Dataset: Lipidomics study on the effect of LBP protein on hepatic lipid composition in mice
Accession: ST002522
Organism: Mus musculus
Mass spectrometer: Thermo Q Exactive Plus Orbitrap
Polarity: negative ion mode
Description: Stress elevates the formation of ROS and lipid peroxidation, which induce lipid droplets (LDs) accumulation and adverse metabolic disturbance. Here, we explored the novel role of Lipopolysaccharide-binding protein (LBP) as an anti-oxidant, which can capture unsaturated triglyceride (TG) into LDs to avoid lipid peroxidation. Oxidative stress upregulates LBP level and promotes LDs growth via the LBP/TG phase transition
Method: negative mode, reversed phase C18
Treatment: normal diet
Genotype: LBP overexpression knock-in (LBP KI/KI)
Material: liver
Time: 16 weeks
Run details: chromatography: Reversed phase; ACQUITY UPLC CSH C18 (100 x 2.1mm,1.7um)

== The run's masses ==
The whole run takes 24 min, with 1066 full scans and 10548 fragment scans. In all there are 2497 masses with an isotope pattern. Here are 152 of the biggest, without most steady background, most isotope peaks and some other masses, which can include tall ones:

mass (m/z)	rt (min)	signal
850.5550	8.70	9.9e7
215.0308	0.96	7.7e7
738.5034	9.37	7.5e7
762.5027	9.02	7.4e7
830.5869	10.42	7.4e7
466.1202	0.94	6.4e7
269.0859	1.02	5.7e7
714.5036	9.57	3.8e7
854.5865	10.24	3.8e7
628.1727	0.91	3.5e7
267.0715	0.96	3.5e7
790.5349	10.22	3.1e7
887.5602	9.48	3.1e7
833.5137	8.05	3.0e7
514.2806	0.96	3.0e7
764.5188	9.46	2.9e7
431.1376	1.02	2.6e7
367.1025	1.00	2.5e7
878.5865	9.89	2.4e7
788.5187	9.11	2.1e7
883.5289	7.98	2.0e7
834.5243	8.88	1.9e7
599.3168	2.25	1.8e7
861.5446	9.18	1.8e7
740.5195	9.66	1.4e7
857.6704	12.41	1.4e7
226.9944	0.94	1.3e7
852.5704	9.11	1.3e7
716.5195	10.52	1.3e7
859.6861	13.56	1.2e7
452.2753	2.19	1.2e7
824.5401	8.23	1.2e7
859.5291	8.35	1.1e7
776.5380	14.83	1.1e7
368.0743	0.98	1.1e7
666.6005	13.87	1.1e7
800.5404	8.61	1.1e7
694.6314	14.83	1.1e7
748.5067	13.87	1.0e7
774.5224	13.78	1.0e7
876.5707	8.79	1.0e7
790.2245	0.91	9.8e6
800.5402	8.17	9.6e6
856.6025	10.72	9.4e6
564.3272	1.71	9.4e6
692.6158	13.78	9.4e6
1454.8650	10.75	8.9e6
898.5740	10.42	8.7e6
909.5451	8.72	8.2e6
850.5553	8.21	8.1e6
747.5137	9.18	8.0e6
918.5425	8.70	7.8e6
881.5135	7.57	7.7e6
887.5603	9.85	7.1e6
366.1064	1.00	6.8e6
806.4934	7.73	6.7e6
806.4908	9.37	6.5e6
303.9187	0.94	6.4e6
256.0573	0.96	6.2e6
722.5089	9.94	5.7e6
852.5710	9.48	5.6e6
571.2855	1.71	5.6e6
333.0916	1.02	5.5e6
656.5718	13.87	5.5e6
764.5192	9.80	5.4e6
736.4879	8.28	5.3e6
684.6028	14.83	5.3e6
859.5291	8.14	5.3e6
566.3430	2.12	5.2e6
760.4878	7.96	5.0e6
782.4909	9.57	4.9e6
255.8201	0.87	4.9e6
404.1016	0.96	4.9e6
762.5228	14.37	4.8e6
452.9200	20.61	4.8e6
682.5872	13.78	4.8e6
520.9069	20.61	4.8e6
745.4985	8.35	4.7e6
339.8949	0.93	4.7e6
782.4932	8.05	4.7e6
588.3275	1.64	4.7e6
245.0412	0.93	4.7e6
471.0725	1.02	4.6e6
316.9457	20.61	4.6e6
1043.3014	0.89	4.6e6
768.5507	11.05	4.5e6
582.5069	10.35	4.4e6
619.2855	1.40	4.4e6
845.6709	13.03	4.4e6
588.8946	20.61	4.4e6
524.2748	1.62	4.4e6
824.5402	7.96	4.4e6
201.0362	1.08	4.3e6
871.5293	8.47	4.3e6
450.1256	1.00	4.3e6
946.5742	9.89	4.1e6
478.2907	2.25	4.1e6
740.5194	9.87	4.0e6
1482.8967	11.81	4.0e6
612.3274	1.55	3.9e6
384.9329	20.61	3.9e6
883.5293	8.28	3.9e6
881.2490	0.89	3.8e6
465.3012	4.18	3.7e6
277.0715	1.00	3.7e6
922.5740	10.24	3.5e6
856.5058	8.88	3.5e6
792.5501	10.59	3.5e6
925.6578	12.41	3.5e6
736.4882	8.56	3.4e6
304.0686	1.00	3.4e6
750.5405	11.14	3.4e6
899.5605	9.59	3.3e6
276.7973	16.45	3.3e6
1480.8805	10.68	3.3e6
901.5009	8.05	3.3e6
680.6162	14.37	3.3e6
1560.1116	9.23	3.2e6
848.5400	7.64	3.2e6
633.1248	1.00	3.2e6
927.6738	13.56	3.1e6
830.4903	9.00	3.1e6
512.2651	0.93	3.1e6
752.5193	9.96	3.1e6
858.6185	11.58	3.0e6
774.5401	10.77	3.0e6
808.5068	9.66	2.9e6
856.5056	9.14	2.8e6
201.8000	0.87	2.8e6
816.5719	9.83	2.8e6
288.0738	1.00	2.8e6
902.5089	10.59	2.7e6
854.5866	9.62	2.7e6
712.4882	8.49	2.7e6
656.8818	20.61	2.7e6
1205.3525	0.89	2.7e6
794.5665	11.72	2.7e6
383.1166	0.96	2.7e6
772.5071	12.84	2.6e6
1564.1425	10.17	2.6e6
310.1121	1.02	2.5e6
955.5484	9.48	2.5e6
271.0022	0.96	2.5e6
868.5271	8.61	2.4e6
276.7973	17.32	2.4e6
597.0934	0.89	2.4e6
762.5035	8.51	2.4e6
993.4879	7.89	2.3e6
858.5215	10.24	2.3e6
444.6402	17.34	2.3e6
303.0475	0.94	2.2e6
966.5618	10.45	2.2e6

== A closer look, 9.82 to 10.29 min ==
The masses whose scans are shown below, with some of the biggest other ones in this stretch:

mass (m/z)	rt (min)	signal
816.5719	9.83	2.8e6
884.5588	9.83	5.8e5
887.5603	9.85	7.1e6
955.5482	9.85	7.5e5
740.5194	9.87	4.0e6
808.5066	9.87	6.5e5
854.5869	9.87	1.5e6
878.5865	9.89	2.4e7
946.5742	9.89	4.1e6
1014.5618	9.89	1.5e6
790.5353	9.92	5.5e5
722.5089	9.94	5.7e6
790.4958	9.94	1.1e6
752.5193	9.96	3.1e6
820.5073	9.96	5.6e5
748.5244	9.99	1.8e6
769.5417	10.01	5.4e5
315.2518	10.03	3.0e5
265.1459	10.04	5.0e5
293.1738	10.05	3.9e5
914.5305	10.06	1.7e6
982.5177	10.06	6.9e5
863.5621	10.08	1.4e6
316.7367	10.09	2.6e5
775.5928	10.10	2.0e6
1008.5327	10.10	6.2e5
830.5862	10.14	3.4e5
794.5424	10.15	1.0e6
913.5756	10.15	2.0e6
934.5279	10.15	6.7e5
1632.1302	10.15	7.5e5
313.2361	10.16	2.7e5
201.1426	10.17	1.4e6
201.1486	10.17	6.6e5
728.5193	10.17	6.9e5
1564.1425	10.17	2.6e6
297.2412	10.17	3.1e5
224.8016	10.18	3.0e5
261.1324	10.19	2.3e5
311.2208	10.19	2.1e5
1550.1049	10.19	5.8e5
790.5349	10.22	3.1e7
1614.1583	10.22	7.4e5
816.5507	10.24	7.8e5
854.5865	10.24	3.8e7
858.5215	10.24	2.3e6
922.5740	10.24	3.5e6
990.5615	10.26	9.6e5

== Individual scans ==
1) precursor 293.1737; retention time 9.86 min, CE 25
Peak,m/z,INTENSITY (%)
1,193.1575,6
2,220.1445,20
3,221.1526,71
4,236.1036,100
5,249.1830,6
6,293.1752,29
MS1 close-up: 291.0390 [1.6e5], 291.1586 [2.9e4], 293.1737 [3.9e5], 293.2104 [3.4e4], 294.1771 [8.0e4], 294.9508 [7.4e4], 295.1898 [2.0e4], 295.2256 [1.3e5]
Ion C17H25O4-, likely [M-H]- of C17H26O4; structure open. (p = 0.98).
Assigned peaks:
  193.1575 C13H21O-
  220.1445 C14H20O2-•
  221.1526 C14H21O2-
  236.1036 C13H16O4-•
  293.1752 C17H25O4- (precursor)
Chance of each structure for C17H26O4 [M-H]-:
  CC(C)(C)C1=CC(O)(CCC(=O)O)C=C(C(C)(C)C)C1=O 0.37
  CCOC(=O)C1=CC(O)(C(C)(C)C)C(=O)C(C(C)(C)C)=C1 0.04
  (3,5-ditert-butyl-4-hydroxyphenyl) 3-hydroxypropanoate, CC(C)(C)c1cc(OC(=O)CCO)cc(C(C)(C)C)c1O 0.04
  none of these 0.55

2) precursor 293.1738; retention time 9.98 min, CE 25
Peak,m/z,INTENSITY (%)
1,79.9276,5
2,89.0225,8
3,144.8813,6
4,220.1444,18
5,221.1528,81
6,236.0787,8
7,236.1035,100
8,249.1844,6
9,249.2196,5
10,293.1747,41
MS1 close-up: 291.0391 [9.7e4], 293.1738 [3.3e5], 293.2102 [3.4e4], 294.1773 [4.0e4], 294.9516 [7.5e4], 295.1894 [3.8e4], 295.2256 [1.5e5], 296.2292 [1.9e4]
Ion C17H25O4-, likely [M-H]- of C17H26O4; structure open. (p = 0.97).
Assigned peaks:
  220.1444 C14H20O2-•
  221.1528 C14H21O2-
  236.1035 C13H16O4-•
  249.1844 C16H25O2-
  293.1747 C17H25O4- (precursor)
Chance of each structure for C17H26O4 [M-H]-:
  CC(C)(C)C1=CC(O)(CCC(=O)O)C=C(C(C)(C)C)C1=O 0.36
  CCOC(=O)C1=CC(O)(C(C)(C)C)C(=O)C(C(C)(C)C)=C1 0.04
  (3,5-ditert-butyl-4-hydroxyphenyl) 3-hydroxypropanoate, CC(C)(C)c1cc(OC(=O)CCO)cc(C(C)(C)C)c1O 0.04
  none of these 0.56

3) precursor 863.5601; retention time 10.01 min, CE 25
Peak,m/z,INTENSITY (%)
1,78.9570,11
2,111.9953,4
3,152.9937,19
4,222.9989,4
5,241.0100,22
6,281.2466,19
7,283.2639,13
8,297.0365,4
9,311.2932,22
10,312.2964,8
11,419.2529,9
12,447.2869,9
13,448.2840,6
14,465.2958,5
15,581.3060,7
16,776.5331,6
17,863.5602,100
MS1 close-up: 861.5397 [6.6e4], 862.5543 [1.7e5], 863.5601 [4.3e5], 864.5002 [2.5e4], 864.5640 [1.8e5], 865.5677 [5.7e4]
Ion C45H84O13P-, likely [M-H]- of C45H85O13P; structure open. (p = 0.99). Likely class: Glycerophospholipids.
Assigned peaks:
  152.9937 C3H6O5P-
  222.9989 C6H8O7P-
  241.0100 C6H10O8P-
  281.2466 C18H33O2-
  297.0365 C9H14O9P-
  311.2932 C20H39O2-
  419.2529 C21H40O6P-
  447.2869 C30H39O3-
  465.2958 C23H46O7P-
  581.3060 C27H50O11P-
  863.5602 C45H84O13P- (precursor)

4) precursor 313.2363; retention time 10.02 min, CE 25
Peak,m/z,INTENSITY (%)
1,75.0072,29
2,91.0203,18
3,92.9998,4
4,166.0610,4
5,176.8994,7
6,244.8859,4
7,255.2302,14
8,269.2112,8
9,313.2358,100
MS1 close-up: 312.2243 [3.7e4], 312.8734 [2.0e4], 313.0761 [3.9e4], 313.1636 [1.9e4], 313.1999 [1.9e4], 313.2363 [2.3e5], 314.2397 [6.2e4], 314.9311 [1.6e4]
Tentative composition C18H33O4-. A better scan would help confirm this.

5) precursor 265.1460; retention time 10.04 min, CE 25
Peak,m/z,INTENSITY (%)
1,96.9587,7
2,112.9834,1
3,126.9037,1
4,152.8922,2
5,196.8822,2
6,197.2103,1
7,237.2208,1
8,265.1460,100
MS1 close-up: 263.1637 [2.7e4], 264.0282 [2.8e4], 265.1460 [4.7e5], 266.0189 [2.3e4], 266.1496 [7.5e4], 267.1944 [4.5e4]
Reads as inorganic or metal-containing ion. (p = 0.80)

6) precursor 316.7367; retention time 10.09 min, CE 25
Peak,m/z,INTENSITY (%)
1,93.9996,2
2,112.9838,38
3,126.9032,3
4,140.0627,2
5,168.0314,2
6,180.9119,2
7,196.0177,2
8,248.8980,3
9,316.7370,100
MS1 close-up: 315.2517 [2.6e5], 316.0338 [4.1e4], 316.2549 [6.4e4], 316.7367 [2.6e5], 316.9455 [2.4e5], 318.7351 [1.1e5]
Reads as inorganic or metal-containing ion. (p = 0.80) The spectrum may be mixed.

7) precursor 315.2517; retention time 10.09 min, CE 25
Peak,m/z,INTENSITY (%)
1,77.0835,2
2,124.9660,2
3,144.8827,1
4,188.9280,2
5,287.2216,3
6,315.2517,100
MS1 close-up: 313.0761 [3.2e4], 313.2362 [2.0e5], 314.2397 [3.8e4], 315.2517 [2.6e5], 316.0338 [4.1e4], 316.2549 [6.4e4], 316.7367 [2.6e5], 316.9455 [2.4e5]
Tentative composition C18H35O4-.

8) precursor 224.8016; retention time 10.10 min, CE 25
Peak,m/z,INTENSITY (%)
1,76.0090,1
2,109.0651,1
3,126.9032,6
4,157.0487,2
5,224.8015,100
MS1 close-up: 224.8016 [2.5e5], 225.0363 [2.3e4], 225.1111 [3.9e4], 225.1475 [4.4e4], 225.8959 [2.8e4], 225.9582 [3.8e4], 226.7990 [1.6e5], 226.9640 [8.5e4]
Reads as inorganic or metal-containing ion. A better scan would help confirm this. (p = 0.78)

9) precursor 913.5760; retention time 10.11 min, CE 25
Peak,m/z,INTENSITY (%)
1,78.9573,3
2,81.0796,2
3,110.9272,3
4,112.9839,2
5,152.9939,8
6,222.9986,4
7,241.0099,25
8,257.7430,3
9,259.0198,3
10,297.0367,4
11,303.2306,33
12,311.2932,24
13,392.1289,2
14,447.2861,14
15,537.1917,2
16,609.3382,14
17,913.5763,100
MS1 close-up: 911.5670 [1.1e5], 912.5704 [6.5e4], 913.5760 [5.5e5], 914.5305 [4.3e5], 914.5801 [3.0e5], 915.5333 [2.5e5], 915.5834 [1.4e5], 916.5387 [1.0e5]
PI 20:0_20:4, C49H87O13P, [M-H]-; phosphatidylinositol by its class-specific fragments. Chain lengths come from the fragments; sn-positions and double-bond positions are open.
Assigned peaks:
  152.9939 C3H6O5P-
  222.9986 C6H8O7P-
  241.0099 C6H10O8P-
  259.0198 C6H12O9P-
  297.0367 C9H14O9P-
  303.2306 C20H31O2-
  311.2932 C20H39O2-
  447.2861 C30H39O3-
  609.3382 C29H54O11P-
  913.5763 C49H86O13P- (precursor)

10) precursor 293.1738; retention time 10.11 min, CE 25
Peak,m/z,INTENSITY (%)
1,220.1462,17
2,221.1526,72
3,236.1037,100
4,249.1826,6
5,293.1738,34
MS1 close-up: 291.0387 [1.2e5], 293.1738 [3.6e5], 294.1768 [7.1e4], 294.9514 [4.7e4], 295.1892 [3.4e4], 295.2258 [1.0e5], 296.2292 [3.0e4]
Ion C17H25O4-, likely [M-H]- of C17H26O4; structure open. (p = 0.98).
Assigned peaks:
  221.1526 C14H21O2-
  236.1037 C13H16O4-•
  293.1738 C17H25O4- (precursor)
Chance of each structure for C17H26O4 [M-H]-:
  CC(C)(C)C1=CC(O)(CCC(=O)O)C=C(C(C)(C)C)C1=O 0.37
  CCOC(=O)C1=CC(O)(C(C)(C)C)C(=O)C(C(C)(C)C)=C1 0.04
  (3,5-ditert-butyl-4-hydroxyphenyl) 3-hydroxypropanoate, CC(C)(C)c1cc(OC(=O)CCO)cc(C(C)(C)C)c1O 0.04
  none of these 0.55

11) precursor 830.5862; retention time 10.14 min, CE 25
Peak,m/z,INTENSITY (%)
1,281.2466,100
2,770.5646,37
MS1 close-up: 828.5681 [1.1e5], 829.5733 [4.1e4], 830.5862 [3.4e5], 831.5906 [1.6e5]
Level 3: PC 18:1_18:1 | C44H84NO8P | [M+HCOO]-.
Assigned peaks:
  281.2466 C18H33O2-
  770.5646 C43H81NO8P-

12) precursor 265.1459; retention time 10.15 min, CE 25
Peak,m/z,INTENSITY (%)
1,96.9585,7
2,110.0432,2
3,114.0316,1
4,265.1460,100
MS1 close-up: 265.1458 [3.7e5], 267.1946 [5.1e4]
Reads as inorganic or metal-containing ion. A better scan would help confirm this. (p = 0.78)

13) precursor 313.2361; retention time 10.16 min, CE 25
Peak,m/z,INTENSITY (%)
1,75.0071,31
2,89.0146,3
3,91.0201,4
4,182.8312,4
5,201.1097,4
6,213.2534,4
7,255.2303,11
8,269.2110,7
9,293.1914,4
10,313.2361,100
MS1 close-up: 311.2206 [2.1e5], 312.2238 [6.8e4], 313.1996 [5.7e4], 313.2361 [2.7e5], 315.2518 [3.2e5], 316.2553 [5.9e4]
Ion C18H33O4-, likely [M-H]- of C18H34O4; structure open.

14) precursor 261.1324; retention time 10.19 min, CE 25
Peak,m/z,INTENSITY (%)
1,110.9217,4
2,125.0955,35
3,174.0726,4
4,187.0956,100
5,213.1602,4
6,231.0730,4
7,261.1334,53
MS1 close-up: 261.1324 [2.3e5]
Tentative composition C12H21O6-. (p = 0.51).
Assigned peaks:
  125.0955 C8H13O-
  187.0956 C9H15O4-
  261.1334 C12H21O6- (precursor)

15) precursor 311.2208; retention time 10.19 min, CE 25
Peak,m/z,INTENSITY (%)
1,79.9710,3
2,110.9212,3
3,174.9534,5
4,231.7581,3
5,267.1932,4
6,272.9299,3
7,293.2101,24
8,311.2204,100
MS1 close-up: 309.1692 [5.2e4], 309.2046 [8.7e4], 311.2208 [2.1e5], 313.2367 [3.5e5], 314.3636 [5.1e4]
Ion C18H31O4-, likely [M-H]- of C18H32O4; structure open. (p = 0.97).
Assigned peaks:
  293.2101 C18H29O3-
  311.2204 C18H31O4- (precursor)

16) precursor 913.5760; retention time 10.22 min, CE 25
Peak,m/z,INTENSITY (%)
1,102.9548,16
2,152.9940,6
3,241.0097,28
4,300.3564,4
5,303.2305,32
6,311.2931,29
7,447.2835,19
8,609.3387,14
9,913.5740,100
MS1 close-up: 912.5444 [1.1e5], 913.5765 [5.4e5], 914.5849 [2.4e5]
The fragments point to phosphatidylinositol: PI 20:0_20:4, C49H87O13P, [M-H]-.
Assigned peaks:
  152.9940 C3H6O5P-
  241.0097 C6H10O8P-
  303.2305 C20H31O2-
  311.2931 C20H39O2-
  447.2835 C23H44O6P-
  913.5740 C49H86O13P- (precursor)

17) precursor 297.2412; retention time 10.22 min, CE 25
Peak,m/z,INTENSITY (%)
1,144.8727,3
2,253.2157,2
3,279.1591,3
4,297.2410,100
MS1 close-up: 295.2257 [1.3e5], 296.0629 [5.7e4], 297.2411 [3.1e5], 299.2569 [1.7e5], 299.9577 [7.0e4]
Tentative composition C18H33O3-. A better scan would help confirm this.

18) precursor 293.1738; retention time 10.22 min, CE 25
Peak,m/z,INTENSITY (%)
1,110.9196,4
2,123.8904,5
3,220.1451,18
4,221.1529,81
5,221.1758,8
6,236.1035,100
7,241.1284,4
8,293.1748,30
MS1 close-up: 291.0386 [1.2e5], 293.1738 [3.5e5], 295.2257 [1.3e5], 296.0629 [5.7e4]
Ion C17H25O4-, likely [M-H]- of C17H26O4; structure open. (p = 0.98).
Assigned peaks:
  220.1451 C14H20O2-•
  221.1529 C14H21O2-
  236.1035 C13H16O4-•
  293.1748 C17H25O4- (precursor)
Chance of each structure for C17H26O4 [M-H]-:
  CC(C)(C)C1=CC(O)(CCC(=O)O)C=C(C(C)(C)C)C1=O 0.37
  CCOC(=O)C1=CC(O)(C(C)(C)C)C(=O)C(C(C)(C)C)=C1 0.04
  (3,5-ditert-butyl-4-hydroxyphenyl) 3-hydroxypropanoate, CC(C)(C)c1cc(OC(=O)CCO)cc(C(C)(C)C)c1O 0.04
  none of these 0.55

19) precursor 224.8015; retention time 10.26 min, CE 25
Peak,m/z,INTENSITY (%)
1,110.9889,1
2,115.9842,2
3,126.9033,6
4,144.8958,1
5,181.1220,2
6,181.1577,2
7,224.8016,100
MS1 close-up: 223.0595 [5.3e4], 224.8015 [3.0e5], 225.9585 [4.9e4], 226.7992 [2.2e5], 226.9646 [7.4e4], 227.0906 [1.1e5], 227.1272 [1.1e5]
Reads as inorganic or metal-containing ion. A better scan would help confirm this. (p = 0.78)

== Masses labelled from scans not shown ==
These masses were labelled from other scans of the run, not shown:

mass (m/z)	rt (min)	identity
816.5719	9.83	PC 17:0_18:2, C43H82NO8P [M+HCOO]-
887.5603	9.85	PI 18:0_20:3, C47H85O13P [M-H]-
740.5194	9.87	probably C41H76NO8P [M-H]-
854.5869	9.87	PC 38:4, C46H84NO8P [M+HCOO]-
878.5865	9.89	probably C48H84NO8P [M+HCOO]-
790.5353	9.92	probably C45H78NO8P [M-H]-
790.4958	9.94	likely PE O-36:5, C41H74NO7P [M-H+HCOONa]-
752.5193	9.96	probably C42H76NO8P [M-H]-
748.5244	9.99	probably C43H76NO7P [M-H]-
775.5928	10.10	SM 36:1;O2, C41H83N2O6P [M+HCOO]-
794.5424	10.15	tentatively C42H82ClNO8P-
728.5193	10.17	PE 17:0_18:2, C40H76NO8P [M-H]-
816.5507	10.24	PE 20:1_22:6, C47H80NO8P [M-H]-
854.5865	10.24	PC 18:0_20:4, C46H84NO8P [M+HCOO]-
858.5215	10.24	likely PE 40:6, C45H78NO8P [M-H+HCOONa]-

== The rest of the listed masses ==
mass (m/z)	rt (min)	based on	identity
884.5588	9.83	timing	probably [M+HCOO+HCOONa]- of the molecule that gives 816.5719 (PC 17:0_18:2)
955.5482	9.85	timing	probably [M-H+HCOONa]- of the molecule that gives 887.5603 (PI 18:0_20:3)
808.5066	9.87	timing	probably [M-H+HCOONa]- of the molecule that gives 740.5194 (C41H76NO8P)
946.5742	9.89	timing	probably [M+HCOO+HCOONa]- of the molecule that gives 878.5865 (C48H84NO8P)
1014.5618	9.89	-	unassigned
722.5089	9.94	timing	probably [M-H]- of the molecule that gives 790.4958 (likely PE O-36:5)
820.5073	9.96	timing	probably [M-H+HCOONa]- of the molecule that gives 752.5193 (C42H76NO8P)
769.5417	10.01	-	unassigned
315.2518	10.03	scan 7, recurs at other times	tentatively C18H35O4- (perhaps background, or a peak's tail)
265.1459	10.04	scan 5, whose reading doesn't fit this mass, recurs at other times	unassigned (perhaps background, or a peak's tail)
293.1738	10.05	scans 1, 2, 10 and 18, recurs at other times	probably C17H26O4 [M-H]- (perhaps background, or a peak's tail)
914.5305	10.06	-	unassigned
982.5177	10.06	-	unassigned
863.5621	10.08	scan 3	probably C45H85O13P [M-H]-
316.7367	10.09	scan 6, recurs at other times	probably an inorganic or metal-containing ion (perhaps background, or a peak's tail)
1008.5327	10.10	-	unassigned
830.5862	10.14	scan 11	PC 18:1_18:1, C44H84NO8P [M+HCOO]-
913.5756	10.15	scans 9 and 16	PI 20:0_20:4, C49H87O13P [M-H]-
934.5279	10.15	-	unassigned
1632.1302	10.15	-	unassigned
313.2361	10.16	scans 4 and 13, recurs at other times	probably C18H34O4 [M-H]- (perhaps background, or a peak's tail)
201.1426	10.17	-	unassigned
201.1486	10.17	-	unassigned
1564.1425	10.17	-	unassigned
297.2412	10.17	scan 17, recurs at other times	tentatively C18H33O3- (perhaps background, or a peak's tail)
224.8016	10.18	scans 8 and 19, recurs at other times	probably an inorganic or metal-containing ion (perhaps background, or a peak's tail)
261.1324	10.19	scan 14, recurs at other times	tentatively C12H21O6- (perhaps background, or a peak's tail)
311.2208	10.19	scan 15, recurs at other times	probably C18H32O4 [M-H]- (perhaps background, or a peak's tail)
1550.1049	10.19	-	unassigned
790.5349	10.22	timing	probably [M-H]- of the molecule that gives 858.5215 (likely PE 40:6)
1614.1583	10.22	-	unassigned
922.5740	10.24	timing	probably [M+HCOO+HCOONa]- of the molecule that gives 854.5865 (PC 18:0_20:4)
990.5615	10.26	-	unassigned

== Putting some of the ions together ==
- At 9.83 min, 2 masses probably come from one molecule, PC 17:0_18:2 (C43H82NO8P): 816.5719 [M+HCOO]- and 884.5588 [M+HCOO+HCOONa]-.
- At 9.85 min, 2 masses probably come from one molecule, PI 18:0_20:3 (C47H85O13P): 887.5603 [M-H]- and 955.5482 [M-H+HCOONa]-.
- At 9.87 min, 2 masses probably come from one molecule, C41H76NO8P: 740.5194 [M-H]- and 808.5066 [M-H+HCOONa]-.
- At 9.89 min, 2 masses probably come from one molecule, C48H84NO8P: 878.5865 [M+HCOO]- and 946.5742 [M+HCOO+HCOONa]-.
- At 9.94 min, 2 masses probably come from one molecule, likely PE O-36:5 (C41H74NO7P): 790.4958 [M-H+HCOONa]- and 722.5089 [M-H]-.
- At 9.96 min, 2 masses probably come from one molecule, C42H76NO8P: 752.5193 [M-H]- and 820.5073 [M-H+HCOONa]-.
- At 10.24 min, 2 masses probably come from one molecule, PC 18:0_20:4 (C46H84NO8P): 854.5865 [M+HCOO]- and 922.5740 [M+HCOO+HCOONa]-.
- At 10.24 min, 2 masses probably come from one molecule, likely PE 40:6 (C45H78NO8P): 858.5215 [M-H+HCOONa]- and 790.5349 [M-H]-.